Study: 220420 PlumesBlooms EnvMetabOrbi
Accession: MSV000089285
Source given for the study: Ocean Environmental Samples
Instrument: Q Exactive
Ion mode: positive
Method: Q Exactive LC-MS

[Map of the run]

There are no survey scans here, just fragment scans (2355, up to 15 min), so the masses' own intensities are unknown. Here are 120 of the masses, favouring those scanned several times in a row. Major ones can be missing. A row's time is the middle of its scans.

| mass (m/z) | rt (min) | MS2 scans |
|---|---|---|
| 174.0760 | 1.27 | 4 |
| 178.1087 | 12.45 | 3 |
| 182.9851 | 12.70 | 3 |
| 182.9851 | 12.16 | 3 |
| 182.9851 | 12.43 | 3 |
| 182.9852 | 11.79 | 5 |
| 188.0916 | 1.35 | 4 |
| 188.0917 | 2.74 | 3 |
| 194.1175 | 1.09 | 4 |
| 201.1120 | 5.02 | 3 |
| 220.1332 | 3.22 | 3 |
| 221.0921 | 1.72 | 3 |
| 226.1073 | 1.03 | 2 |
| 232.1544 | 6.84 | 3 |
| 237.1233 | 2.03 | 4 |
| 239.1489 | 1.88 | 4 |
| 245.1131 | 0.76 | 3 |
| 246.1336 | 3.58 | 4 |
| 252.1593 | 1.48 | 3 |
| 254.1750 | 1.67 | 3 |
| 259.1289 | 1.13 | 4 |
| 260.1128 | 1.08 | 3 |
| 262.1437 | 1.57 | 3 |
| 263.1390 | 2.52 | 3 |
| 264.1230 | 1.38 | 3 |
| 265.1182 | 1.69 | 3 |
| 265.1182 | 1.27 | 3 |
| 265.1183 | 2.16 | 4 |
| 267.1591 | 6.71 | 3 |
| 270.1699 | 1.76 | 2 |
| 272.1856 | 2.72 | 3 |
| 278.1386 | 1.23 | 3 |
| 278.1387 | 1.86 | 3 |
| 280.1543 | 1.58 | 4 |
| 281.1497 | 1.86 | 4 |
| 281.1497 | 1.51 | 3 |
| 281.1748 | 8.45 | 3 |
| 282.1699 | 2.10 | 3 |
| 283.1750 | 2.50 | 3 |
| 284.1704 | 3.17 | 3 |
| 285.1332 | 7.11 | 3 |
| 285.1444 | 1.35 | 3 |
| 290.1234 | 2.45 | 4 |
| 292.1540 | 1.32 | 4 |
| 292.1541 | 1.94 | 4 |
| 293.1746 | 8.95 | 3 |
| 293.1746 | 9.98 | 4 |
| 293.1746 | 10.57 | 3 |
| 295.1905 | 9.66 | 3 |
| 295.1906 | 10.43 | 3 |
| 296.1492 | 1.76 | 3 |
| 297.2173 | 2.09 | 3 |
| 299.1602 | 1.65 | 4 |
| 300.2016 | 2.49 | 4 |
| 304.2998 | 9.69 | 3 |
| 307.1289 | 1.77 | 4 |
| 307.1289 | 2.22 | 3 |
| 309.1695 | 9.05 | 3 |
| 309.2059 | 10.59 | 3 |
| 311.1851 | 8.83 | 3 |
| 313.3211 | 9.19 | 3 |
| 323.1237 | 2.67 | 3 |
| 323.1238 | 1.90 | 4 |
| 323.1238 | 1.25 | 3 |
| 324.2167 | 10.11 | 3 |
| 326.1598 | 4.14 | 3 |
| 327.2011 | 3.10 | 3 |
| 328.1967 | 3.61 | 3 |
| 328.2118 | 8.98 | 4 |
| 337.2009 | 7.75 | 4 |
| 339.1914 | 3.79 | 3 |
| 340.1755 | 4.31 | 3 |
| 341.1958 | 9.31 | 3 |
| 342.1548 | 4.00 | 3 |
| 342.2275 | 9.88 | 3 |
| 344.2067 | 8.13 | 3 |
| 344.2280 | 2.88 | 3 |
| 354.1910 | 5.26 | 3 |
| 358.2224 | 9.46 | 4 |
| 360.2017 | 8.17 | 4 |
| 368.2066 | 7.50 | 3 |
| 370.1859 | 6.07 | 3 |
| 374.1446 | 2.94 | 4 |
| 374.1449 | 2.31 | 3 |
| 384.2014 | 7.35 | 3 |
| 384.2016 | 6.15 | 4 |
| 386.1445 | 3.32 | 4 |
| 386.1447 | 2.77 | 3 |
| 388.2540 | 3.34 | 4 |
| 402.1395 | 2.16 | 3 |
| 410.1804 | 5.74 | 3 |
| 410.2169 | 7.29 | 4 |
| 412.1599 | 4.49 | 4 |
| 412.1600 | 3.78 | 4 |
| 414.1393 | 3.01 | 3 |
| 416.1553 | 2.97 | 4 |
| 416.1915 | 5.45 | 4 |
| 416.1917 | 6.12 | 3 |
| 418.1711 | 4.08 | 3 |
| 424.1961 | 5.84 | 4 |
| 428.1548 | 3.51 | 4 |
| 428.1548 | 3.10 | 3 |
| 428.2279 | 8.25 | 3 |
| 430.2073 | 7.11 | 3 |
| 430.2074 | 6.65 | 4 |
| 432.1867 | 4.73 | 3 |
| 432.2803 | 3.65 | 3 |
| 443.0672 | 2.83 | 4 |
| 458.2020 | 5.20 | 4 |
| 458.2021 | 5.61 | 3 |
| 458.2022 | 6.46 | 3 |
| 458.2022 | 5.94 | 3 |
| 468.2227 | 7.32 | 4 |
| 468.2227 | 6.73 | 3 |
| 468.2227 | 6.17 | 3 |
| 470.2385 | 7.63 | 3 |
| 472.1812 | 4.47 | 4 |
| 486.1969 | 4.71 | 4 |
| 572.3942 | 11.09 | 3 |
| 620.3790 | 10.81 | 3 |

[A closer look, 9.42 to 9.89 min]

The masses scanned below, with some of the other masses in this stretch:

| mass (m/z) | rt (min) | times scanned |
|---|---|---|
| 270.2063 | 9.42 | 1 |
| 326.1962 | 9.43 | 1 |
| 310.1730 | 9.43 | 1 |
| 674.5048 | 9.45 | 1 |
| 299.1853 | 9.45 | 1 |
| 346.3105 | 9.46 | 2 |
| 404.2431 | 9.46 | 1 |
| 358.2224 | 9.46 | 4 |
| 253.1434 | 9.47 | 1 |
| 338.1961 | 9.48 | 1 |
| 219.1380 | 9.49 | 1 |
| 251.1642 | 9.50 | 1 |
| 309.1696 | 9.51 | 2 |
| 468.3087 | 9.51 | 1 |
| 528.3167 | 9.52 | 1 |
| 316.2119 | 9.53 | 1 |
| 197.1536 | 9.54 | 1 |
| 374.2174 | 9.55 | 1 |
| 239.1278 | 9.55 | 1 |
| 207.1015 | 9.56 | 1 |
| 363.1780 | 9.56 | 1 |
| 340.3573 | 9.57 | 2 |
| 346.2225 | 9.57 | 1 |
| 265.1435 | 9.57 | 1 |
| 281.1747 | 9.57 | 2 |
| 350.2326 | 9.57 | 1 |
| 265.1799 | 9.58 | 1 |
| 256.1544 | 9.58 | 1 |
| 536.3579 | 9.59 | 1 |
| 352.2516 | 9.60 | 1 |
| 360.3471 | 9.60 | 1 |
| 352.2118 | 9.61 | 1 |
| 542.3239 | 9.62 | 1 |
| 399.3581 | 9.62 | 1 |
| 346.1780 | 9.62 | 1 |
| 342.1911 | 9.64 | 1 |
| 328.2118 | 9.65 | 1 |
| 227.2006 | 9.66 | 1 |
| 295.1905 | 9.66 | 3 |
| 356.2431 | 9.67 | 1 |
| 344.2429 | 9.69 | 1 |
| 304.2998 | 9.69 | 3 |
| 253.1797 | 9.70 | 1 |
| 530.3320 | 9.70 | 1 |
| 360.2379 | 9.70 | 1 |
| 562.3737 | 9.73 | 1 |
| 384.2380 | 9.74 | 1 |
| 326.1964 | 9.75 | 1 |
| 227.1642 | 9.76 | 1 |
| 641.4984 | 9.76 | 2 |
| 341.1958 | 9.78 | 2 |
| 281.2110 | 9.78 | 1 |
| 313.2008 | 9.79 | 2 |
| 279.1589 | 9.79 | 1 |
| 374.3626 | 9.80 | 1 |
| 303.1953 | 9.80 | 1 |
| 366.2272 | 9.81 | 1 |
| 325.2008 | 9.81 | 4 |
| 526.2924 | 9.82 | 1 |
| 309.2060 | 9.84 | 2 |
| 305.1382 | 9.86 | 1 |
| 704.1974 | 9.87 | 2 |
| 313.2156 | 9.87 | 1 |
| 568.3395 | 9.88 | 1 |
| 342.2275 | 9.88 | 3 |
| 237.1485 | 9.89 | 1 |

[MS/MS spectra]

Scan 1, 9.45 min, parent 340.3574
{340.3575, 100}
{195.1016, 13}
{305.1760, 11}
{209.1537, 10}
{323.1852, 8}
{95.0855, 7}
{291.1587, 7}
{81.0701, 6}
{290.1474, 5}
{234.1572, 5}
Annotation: By mass alone: 95.0855 C7H11+, 81.0701 C6H9+.

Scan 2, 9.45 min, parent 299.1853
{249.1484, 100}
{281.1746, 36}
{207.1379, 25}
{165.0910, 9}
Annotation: Ion C16H27O5+, likely [M+H]+ of C16H26O5; structure open. Estimated probability 0.97.
Peak formulas, by exact mass: 281.1746: C16H25O4+ (H2O lost) | 249.1484: C15H21O3+ | 207.1379: C13H19O2+ (C3H8O3 lost) | 165.0910: C10H13O2+ (C6H14O3 lost)

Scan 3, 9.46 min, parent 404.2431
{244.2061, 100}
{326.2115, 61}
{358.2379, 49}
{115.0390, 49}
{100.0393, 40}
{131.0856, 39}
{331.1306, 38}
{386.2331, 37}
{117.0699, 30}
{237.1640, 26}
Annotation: Ion C23H34NO5+, likely [M+H]+ of C23H33NO5; structure open. Estimated probability 0.95.
Peak formulas, by exact mass: 386.2331: C23H32NO4+ (H2O lost) | 358.2379: C22H32NO3+ (CH2O2 lost) | 326.2115: C21H28NO2+ (C2H6O3 lost) | 244.2061: C17H26N+ (C6H8O5 lost) | 237.1640: C18H21+ (C5H13NO5 lost) | 131.0856: C10H11+ | 117.0699: C9H9+ | 115.0390: C5H7O3+ | 100.0393: C4H6NO2+

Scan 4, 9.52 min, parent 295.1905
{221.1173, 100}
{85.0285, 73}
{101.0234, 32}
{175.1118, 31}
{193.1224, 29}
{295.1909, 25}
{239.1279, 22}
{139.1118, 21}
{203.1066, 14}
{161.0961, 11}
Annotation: Ion C17H27O4+, likely [M+H]+ of C17H26O4; structure open. Estimated probability 0.87.
Peak formulas, by exact mass: 295.1909: C17H27O4+ precursor | 239.1279: C13H19O4+ (C4H8 lost) | 221.1173: C13H17O3+ (C4H10O lost) | 193.1224: C12H17O2+ (C5H10O2 lost) | 175.1118: C12H15O+ (C5H12O3 lost) | 161.0961: C11H13O+ (C6H14O3 lost) | 139.1118: C9H15O+ (C8H12O3 lost) | 101.0234: C4H5O3+ (C13H22O lost) | 85.0285: C4H5O2+

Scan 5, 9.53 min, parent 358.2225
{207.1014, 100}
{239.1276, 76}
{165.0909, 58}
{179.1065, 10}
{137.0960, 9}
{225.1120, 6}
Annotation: Ion C18H32NO6+, likely [M+NH4]+ of C18H28O6; structure open. Estimated probability 0.95.
Peak formulas, by exact mass: 239.1276: C13H19O4+ (C5H13NO2 lost) | 225.1120: C12H17O4+ (C6H15NO2 lost) | 179.1065: C11H15O2+ (C7H17NO4 lost) | 165.0909: C10H13O2+ (C8H19NO4 lost) | 137.0960: C9H13O+

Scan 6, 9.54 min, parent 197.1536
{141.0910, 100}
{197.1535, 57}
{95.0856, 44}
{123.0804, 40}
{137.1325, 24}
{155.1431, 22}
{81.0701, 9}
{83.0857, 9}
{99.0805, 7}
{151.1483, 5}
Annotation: The ion is C12H21O2+. Estimated probability 1.00.
Peak formulas, by exact mass: 197.1535: C12H21O2+ precursor | 155.1431: C10H19O+ (C2H2O lost) | 151.1483: C11H19+ (CH2O2 lost) | 141.0910: C8H13O2+ (C4H8 lost) | 137.1325: C10H17+ (C2H4O2 lost) | 123.0804: C8H11O+ (C4H10O lost) | 99.0805: C6H11O+ (C6H10O lost) | 95.0856: C7H11+ (C5H10O2 lost) | 83.0857: C6H11+ (C6H10O2 lost) | 81.0701: C6H9+ (C6H12O2 lost)

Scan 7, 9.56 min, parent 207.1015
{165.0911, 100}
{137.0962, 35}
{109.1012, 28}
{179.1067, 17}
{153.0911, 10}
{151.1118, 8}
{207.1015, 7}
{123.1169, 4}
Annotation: The ion is C12H15O3+. Estimated probability 1.00.
Peak formulas, by exact mass: 207.1015: C12H15O3+ precursor | 179.1067: C11H15O2+ (CO lost) | 165.0911: C10H13O2+ (C2H2O lost) | 153.0911: C9H13O2+ (C3H2O lost) | 151.1118: C10H15O+ (C2O2 lost) | 137.0962: C9H13O+ (C3H2O2 lost) | 109.1012: C8H13+ (C4H2O3 lost)

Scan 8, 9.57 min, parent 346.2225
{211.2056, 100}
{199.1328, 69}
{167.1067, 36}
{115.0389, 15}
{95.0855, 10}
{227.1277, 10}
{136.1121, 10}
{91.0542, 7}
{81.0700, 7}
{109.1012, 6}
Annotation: Ion formula probably C17H32NO6+. Estimated probability 0.86.
Peak formulas, by exact mass: 227.1277: C12H19O4+ (C5H13NO2 lost) | 211.2056: C14H27O+ (C3H5NO5 lost) | 199.1328: C11H19O3+ (C6H13NO3 lost) | 167.1067: C10H15O2+ (C7H17NO4 lost) | 115.0389: C5H7O3+ | 109.1012: C8H13+ | 95.0855: C7H11+ | 91.0542: C7H7+ | 81.0700: C6H9+

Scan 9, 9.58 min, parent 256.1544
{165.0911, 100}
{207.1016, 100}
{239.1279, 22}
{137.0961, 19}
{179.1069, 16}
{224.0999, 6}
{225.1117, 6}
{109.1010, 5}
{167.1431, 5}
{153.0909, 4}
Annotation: The ion is C13H22NO4+. Estimated probability 1.00.
Peak formulas, by exact mass: 239.1279: C13H19O4+ (NH3 lost) | 225.1117: C12H17O4+ (CH5N lost) | 207.1016: C12H15O3+ | 179.1069: C11H15O2+ (C2H7NO2 lost) | 167.1431: C11H19O+ (C2H3NO3 lost) | 165.0911: C10H13O2+ (C3H9NO2 lost) | 137.0961: C9H13O+ (C4H9NO3 lost) | 109.1010: C8H13+ (C5H9NO4 lost)

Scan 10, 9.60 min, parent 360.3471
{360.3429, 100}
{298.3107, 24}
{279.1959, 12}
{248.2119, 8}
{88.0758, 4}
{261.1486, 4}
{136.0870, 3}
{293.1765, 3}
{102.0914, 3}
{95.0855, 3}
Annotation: By mass alone: 136.0870 C7H10N3+, 102.0914 C5H12NO+, 95.0855 C7H11+, 88.0758 C4H10NO+.

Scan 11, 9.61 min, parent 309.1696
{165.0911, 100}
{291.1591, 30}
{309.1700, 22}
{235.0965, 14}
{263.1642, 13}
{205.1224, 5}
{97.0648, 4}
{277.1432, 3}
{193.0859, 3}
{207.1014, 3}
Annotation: The ion is C17H25O5+. Estimated probability 0.99.
Peak formulas, by exact mass: 309.1700: C17H25O5+ precursor | 291.1591: C17H23O4+ (H2O lost) | 263.1642: C16H23O3+ (CH2O2 lost) | 235.0965: C13H15O4+ (C4H10O lost) | 205.1224: C13H17O2+ (C4H8O3 lost) | 165.0911: C10H13O2+ (C7H12O3 lost)

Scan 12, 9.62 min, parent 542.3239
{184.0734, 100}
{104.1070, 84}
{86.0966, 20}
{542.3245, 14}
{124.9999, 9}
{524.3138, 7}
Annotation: LPC 20:5, C28H48NO7P, [M+H]+; lysophosphatidylcholine by its class-specific fragments.
Peak formulas, by exact mass: 542.3245: C28H49NO7P+ precursor | 524.3138: C28H47NO6P+ (H2O lost) | 184.0734: C5H15NO4P+ | 124.9999: C2H6O4P+ | 104.1070: C5H14NO+ | 86.0966: C5H12N+

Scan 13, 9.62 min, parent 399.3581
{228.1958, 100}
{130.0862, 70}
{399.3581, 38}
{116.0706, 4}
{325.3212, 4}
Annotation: Ion C23H47N2O3+, likely [M+H]+ of C23H46N2O3; structure open. Estimated probability 0.96.
Peak formulas, by exact mass: 399.3581: C23H47N2O3+ precursor | 228.1958: C13H26NO2+ (C10H21NO lost) | 130.0862: C6H12NO2+ | 116.0706: C5H10NO2+

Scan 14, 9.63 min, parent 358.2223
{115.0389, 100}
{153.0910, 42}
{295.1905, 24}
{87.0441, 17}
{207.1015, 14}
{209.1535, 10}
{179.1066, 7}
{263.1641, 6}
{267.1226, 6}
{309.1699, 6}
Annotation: Ion C18H32NO6+, likely [M+NH4]+ of C18H28O6; structure open. Estimated probability 0.99.
Peak formulas, by exact mass: 309.1699: C17H25O5+ | 295.1905: C17H27O4+ (CH5NO2 lost) | 263.1641: C16H23O3+ | 209.1535: C13H21O2+ (C5H11NO4 lost) | 179.1066: C11H15O2+ (C7H17NO4 lost) | 153.0910: C9H13O2+ | 115.0389: C5H7O3+ | 87.0441: C4H7O2+

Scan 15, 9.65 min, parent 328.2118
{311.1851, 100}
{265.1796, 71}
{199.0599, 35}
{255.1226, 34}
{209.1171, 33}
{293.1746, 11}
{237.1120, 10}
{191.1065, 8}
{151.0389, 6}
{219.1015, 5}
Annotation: Ion C17H30NO5+, likely [M+NH4]+ of C17H26O5; structure open. Estimated probability 0.95.
Peak formulas, by exact mass: 311.1851: C17H27O5+ (NH3 lost) | 293.1746: C17H25O4+ (H2O + NH3 lost) | 265.1796: C16H25O3+ (CH5NO2 lost) | 255.1226: C13H19O5+ (C4H11N lost) | 209.1171: C12H17O3+ (C5H13NO2 lost) | 199.0599: C9H11O5+ (C8H19N lost) | 151.0389: C8H7O3+

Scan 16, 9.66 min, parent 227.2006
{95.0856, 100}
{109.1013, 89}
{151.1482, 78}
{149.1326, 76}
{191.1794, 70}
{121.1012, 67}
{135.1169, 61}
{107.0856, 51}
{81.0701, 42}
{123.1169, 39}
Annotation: Ion C14H27O2+, likely [M+H]+ of C14H26O2; structure open. Estimated probability 0.95.
Peak formulas, by exact mass: 191.1794: C14H23+ (2 H2O lost) | 151.1482: C11H19+ (C3H8O2 lost) | 149.1326: C11H17+ | 123.1169: C9H15+ (C5H12O2 lost) | 121.1012: C9H13+ | 109.1013: C8H13+ (C6H14O2 lost) | 107.0856: C8H11+ | 95.0856: C7H11+ (C7H16O2 lost) | 81.0701: C6H9+ (C8H18O2 lost)

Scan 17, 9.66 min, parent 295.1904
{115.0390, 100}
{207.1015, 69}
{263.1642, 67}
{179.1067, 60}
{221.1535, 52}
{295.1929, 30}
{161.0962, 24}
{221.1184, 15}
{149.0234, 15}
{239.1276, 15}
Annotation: The ion is C17H27O4+. Estimated probability 1.00.
Peak formulas, by exact mass: 295.1929: C17H27O4+ precursor | 263.1642: C16H23O3+ (CH4O lost) | 239.1276: C13H19O4+ (C4H8 lost) | 221.1535: C14H21O2+ (C3H6O2 lost) | 207.1015: C12H15O3+ (C5H12O lost) | 179.1067: C11H15O2+ (C6H12O2 lost) | 161.0962: C11H13O+ (C6H14O3 lost) | 149.0234: C8H5O3+ | 115.0390: C5H7O3+ (C12H20O lost)

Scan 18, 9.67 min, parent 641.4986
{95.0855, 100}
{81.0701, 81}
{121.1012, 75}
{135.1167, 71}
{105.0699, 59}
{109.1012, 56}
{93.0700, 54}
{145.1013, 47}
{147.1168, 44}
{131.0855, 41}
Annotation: Ion C37H69O8+, likely [M+H]+ of C37H68O8; structure open. Estimated probability 0.89.
Peak formulas, by exact mass: 147.1168: C11H15+ | 145.1013: C11H13+ | 135.1167: C10H15+ | 131.0855: C10H11+ | 121.1012: C9H13+ | 109.1012: C8H13+ | 105.0699: C8H9+ | 95.0855: C7H11+ | 93.0700: C7H9+ | 81.0701: C6H9+

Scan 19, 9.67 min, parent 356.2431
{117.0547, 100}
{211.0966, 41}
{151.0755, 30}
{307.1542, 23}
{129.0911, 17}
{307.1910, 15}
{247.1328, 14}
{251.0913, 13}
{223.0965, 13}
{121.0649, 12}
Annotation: Ion C19H34NO5+, likely [M+NH4]+ of C19H30O5; structure open. Estimated probability 0.92.
Peak formulas, by exact mass: 307.1910: C18H27O4+ | 211.0966: C11H15O4+ (C8H19NO lost) | 151.0755: C9H11O2+ | 129.0911: C7H13O2+ | 121.0649: C8H9O+ | 117.0547: C5H9O3+

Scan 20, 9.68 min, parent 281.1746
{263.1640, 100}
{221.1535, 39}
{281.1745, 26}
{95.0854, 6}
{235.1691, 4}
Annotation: Ion C16H25O4+, likely [M+H]+ of C16H24O4; structure open. Estimated probability 0.92.
Peak formulas, by exact mass: 281.1745: C16H25O4+ precursor | 263.1640: C16H23O3+ (H2O lost) | 221.1535: C14H21O2+ (C2H4O2 lost) | 95.0854: C7H11+ (C9H14O4 lost)

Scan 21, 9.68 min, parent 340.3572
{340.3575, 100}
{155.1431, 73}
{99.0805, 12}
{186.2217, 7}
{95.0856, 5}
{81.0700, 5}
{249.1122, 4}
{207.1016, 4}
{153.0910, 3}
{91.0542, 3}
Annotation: The ion is C22H46NO+. Estimated probability 0.99.
Peak formulas, by exact mass: 340.3575: C22H46NO+ precursor | 186.2217: C12H28N+ (C10H18O lost) | 155.1431: C10H19O+ (C12H27N lost) | 99.0805: C6H11O+ | 95.0856: C7H11+ | 81.0700: C6H9+

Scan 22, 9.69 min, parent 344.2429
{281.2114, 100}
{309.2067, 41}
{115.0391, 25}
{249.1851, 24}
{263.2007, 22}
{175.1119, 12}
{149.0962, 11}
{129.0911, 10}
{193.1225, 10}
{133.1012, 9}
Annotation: Ion C18H34NO5+, likely [M+NH4]+ of C18H30O5; structure open. Estimated probability 0.99.
Peak formulas, by exact mass: 309.2067: C18H29O4+ (H2O + NH3 lost) | 281.2114: C17H29O3+ (CH5NO2 lost) | 263.2007: C17H27O2+ | 249.1851: C16H25O2+ | 175.1119: C12H15O+ | 149.0962: C10H13O+ | 133.1012: C10H13+ | 129.0911: C7H13O2+ | 115.0391: C5H7O3+

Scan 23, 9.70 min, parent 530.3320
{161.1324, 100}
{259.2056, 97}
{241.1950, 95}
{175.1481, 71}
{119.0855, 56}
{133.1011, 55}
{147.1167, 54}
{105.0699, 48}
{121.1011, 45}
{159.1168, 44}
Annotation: Ion C27H48NO9+, likely [M+NH4]+ of C27H44O9; structure open. Estimated probability 0.97.
Peak formulas, by exact mass: 259.2056: C18H27O+ | 241.1950: C18H25+ | 175.1481: C13H19+ | 161.1324: C12H17+ | 159.1168: C12H15+ | 147.1167: C11H15+ | 133.1011: C10H13+ | 121.1011: C9H13+ | 119.0855: C9H11+ | 105.0699: C8H9+

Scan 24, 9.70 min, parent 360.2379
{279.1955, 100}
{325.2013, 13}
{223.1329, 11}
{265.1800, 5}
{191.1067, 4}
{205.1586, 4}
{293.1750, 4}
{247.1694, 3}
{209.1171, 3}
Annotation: Ion C18H34NO6+, likely [M+NH4]+ of C18H30O6; structure open. Estimated probability 0.91.
Peak formulas, by exact mass: 325.2013: C18H29O5+ (H2O + NH3 lost) | 279.1955: C17H27O3+ | 265.1800: C16H25O3+ | 191.1067: C12H15O2+

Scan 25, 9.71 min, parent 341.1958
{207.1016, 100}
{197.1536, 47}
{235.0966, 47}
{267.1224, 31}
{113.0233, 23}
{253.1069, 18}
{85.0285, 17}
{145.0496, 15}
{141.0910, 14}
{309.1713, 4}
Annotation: The ion is C18H29O6+. Estimated probability 0.97.
Peak formulas, by exact mass: 267.1224: C14H19O5+ (C4H10O lost) | 253.1069: C13H17O5+ (C5H12O lost) | 207.1016: C12H15O3+ (C6H14O3 lost) | 197.1536: C12H21O2+ (C6H8O4 lost) | 145.0496: C6H9O4+ (C12H20O2 lost) | 141.0910: C8H13O2+ | 113.0233: C5H5O3+ | 85.0285: C4H5O2+

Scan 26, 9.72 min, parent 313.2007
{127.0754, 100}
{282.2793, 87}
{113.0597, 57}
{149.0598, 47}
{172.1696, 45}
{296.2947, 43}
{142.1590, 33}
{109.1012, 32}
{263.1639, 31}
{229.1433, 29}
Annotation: The ion is C17H29O5+. Estimated probability 0.91.
Peak formulas, by exact mass: 263.1639: C16H23O3+ | 229.1433: C12H21O4+ (C5H8O lost) | 149.0598: C9H9O2+ | 127.0754: C7H11O2+ (C10H18O3 lost) | 113.0597: C6H9O2+ | 109.1012: C8H13+

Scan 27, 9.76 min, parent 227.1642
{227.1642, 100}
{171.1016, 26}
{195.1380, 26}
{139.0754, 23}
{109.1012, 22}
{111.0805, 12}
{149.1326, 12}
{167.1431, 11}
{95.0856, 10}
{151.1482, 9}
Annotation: The ion is C13H23O3+. Estimated probability 1.00.
Peak formulas, by exact mass: 227.1642: C13H23O3+ precursor | 195.1380: C12H19O2+ (CH4O lost) | 171.1016: C9H15O3+ (C4H8 lost) | 167.1431: C11H19O+ (C2H4O2 lost) | 151.1482: C11H19+ (C2H4O3 lost) | 149.1326: C11H17+ (C2H6O3 lost) | 139.0754: C8H11O2+ (C5H12O lost) | 111.0805: C7H11O+ (C6H12O2 lost) | 109.1012: C8H13+ (C5H10O3 lost) | 95.0856: C7H11+ (C6H12O3 lost)

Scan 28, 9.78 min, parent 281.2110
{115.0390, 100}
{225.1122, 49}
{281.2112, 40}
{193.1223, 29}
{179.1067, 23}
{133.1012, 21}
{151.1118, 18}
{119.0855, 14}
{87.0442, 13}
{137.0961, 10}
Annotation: The ion is C17H29O3+. Estimated probability 0.96.
Peak formulas, by exact mass: 281.2112: C17H29O3+ precursor | 193.1223: C12H17O2+ (C5H12O lost) | 179.1067: C11H15O2+ (C6H14O lost) | 151.1118: C10H15O+ (C7H14O2 lost) | 137.0961: C9H13O+ (C8H16O2 lost) | 133.1012: C10H13+ (C7H16O3 lost) | 119.0855: C9H11+ (C8H18O3 lost) | 115.0390: C5H7O3+ (C12H22 lost) | 87.0442: C4H7O2+ (C13H22O lost)

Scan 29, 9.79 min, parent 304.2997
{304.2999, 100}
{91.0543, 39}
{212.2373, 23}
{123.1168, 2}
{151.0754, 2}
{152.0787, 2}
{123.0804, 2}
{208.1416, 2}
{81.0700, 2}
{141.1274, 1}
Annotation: Benzododecinium, CCCCCCCCCCCC[N+](C)(C)Cc1ccccc1 or a close isomer (C21H38N, [M]+). Estimated probability 0.94. Class: Benzene and substituted derivatives.
Peak formulas, by exact mass: 304.2999: C21H38N+ precursor | 212.2373: C14H30N+ (C7H8 lost) | 123.1168: C9H15+ (C12H23N lost) | 91.0543: C7H7+

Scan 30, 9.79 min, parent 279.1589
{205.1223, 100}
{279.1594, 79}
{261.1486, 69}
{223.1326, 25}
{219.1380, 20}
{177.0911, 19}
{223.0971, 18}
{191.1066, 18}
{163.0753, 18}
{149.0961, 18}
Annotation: Ion C16H23O4+, likely [M+H]+ of C16H22O4; structure open. Estimated probability 0.71.
Peak formulas, by exact mass: 279.1594: C16H23O4+ precursor | 261.1486: C16H21O3+ (H2O lost) | 223.1326: C13H19O3+ (C3H4O lost) | 223.0971: C12H15O4+ (C4H8 lost) | 219.1380: C14H19O2+ (C2H4O2 lost) | 205.1223: C13H17O2+ (C3H6O2 lost) | 191.1066: C12H15O2+ (C4H8O2 lost) | 177.0911: C11H13O2+ (C5H10O2 lost) | 163.0753: C10H11O2+ (C6H12O2 lost) | 149.0961: C10H13O+ (C6H10O3 lost)

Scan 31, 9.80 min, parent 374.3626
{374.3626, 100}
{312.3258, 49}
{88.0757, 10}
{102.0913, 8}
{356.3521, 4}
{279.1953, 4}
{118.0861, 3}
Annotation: Tentatively 2-[hexadecyl-[2-(2-hydroxyethoxy)ethyl]amino]ethanol, CCCCCCCCCCCCCCCCN(CCO)CCOCCO or a related isomer (C22H47NO3, [M+H]+). Estimated probability 0.58.
Peak formulas, by exact mass: 374.3626: C22H48NO3+ precursor | 356.3521: C22H46NO2+ (H2O lost) | 312.3258: C20H42NO+ (C2H6O2 lost) | 118.0861: C5H12NO2+ | 102.0913: C5H12NO+ | 88.0757: C4H10NO+

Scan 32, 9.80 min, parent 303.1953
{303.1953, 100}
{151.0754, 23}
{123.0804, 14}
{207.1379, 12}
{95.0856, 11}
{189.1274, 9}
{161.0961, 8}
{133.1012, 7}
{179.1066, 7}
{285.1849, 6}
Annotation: The ion is C19H27O3+. Estimated probability 1.00.
Peak formulas, by exact mass: 303.1953: C19H27O3+ precursor | 285.1849: C19H25O2+ (H2O lost) | 207.1379: C13H19O2+ (C6H8O lost) | 189.1274: C13H17O+ (C6H10O2 lost) | 179.1066: C11H15O2+ (C8H12O lost) | 161.0961: C11H13O+ (C8H14O2 lost) | 151.0754: C9H11O2+ (C10H16O lost) | 133.1012: C10H13+ (C9H14O3 lost) | 123.0804: C8H11O+ (C11H16O2 lost) | 95.0856: C7H11+

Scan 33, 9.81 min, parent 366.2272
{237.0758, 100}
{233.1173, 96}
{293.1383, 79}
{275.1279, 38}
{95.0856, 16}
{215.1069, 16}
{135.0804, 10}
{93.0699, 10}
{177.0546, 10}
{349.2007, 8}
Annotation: Ion C20H32NO5+, likely [M+NH4]+ of C20H28O5; structure open. Estimated probability 0.95.
Peak formulas, by exact mass: 349.2007: C20H29O5+ (NH3 lost) | 293.1383: C16H21O5+ (C4H11N lost) | 237.0758: C12H13O5+ (C8H19N lost) | 233.1173: C14H17O3+ (C6H15NO2 lost) | 177.0546: C10H9O3+ (C10H23NO2 lost) | 135.0804: C9H11O+ | 95.0856: C7H11+ | 93.0699: C7H9+

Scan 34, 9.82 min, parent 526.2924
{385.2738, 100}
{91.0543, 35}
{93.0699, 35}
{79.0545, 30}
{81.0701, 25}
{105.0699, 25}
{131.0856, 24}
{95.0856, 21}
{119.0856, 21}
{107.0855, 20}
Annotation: Level 3: LPE 22:6 | C27H44NO7P | [M+H]+.
Peak formulas, by exact mass: 385.2738: C25H37O3+ (C2H8NO4P lost) | 131.0856: C10H11+ | 119.0856: C9H11+ | 107.0855: C8H11+ | 105.0699: C8H9+ | 95.0856: C7H11+ | 93.0699: C7H9+ | 91.0543: C7H7+ | 81.0701: C6H9+ | 79.0545: C6H7+

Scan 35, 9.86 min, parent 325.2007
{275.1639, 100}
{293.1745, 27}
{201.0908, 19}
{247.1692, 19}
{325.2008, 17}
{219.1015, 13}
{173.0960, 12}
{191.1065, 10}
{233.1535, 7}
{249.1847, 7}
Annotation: The ion is C18H29O5+. Estimated probability 0.98.
Peak formulas, by exact mass: 325.2008: C18H29O5+ precursor | 293.1745: C17H25O4+ (CH4O lost) | 275.1639: C17H23O3+ | 249.1847: C16H25O2+ (C2H4O3 lost) | 247.1692: C16H23O2+ (C2H6O3 lost) | 233.1535: C15H21O2+ (C3H8O3 lost) | 191.1065: C12H15O2+ (C6H14O3 lost) | 173.0960: C12H13O+

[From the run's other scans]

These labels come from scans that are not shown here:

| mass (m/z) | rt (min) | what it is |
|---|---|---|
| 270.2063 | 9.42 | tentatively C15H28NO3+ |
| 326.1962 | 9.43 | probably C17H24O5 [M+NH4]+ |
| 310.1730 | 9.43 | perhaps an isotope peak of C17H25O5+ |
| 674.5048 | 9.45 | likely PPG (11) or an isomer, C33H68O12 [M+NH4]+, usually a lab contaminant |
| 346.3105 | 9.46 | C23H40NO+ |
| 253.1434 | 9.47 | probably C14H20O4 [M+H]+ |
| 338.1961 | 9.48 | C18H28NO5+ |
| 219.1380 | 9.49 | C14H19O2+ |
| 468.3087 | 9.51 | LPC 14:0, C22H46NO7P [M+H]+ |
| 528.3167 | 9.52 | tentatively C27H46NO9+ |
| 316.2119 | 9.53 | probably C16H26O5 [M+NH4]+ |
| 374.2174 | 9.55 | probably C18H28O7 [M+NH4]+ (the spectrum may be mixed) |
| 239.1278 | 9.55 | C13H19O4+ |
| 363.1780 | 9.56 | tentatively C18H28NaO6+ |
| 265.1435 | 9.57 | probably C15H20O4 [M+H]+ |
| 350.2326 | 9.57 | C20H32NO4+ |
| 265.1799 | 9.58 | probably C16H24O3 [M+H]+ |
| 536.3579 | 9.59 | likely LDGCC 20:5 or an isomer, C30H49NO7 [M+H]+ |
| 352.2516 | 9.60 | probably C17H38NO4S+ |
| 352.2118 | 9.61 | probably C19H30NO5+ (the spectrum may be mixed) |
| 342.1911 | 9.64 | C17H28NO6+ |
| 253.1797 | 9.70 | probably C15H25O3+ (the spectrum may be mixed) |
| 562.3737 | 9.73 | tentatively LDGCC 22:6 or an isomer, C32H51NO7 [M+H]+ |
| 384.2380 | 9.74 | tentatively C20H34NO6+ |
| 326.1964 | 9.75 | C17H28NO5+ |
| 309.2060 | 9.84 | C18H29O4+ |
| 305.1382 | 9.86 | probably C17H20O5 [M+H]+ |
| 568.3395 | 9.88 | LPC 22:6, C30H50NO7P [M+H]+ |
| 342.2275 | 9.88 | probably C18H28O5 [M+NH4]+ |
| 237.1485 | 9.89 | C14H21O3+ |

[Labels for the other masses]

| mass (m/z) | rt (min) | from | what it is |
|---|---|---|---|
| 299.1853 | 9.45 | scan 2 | probably C16H26O5 [M+H]+ |
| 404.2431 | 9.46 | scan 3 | probably C23H33NO5 [M+H]+ |
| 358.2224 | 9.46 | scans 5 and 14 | probably C18H28O6 [M+NH4]+ |
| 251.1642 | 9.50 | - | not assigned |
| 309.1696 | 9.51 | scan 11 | C17H25O5+ |
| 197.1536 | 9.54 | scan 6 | C12H21O2+ |
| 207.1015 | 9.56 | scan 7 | C12H15O3+ |
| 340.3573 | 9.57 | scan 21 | C22H46NO+ |
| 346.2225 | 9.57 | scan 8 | tentatively C17H32NO6+ |
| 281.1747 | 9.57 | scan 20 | probably C16H24O4 [M+H]+ |
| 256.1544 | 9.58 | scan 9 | C13H22NO4+ |
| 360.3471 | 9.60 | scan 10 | not assigned |
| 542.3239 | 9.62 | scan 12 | LPC 20:5, C28H48NO7P [M+H]+ |
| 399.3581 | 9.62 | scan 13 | probably C23H46N2O3 [M+H]+ |
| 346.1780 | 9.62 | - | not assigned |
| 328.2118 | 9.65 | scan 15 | probably C17H26O5 [M+NH4]+ |
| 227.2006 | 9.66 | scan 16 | probably C14H26O2 [M+H]+ |
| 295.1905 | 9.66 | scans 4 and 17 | probably C17H26O4 [M+H]+ |
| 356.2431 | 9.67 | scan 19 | probably C19H30O5 [M+NH4]+ |
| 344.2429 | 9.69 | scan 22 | probably C18H30O5 [M+NH4]+ |
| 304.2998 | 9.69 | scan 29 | Benzododecinium or an isomer, C21H38N [M]+, usually a lab contaminant |
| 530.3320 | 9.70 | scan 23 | probably C27H44O9 [M+NH4]+ |
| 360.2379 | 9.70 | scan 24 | probably C18H30O6 [M+NH4]+ |
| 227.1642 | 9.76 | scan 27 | C13H23O3+ |
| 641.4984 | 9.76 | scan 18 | probably C37H68O8 [M+H]+ |
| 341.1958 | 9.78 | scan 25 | C18H29O6+ |
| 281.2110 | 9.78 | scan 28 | C17H29O3+ |
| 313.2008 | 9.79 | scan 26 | C17H29O5+ |
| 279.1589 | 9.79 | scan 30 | probably C16H22O4 [M+H]+ |
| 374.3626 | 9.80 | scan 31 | tentatively 2-[hexadecyl-[2-(2-hydroxyethoxy)ethyl]amino]ethanol or an isomer, C22H47NO3 [M+H]+, usually a lab contaminant |
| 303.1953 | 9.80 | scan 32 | C19H27O3+ |
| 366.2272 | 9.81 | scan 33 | probably C20H28O5 [M+NH4]+ |
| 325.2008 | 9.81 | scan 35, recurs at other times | C18H29O5+ (perhaps background, or a peak's tail) |
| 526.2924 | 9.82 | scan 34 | LPE 22:6, C27H44NO7P [M+H]+ |
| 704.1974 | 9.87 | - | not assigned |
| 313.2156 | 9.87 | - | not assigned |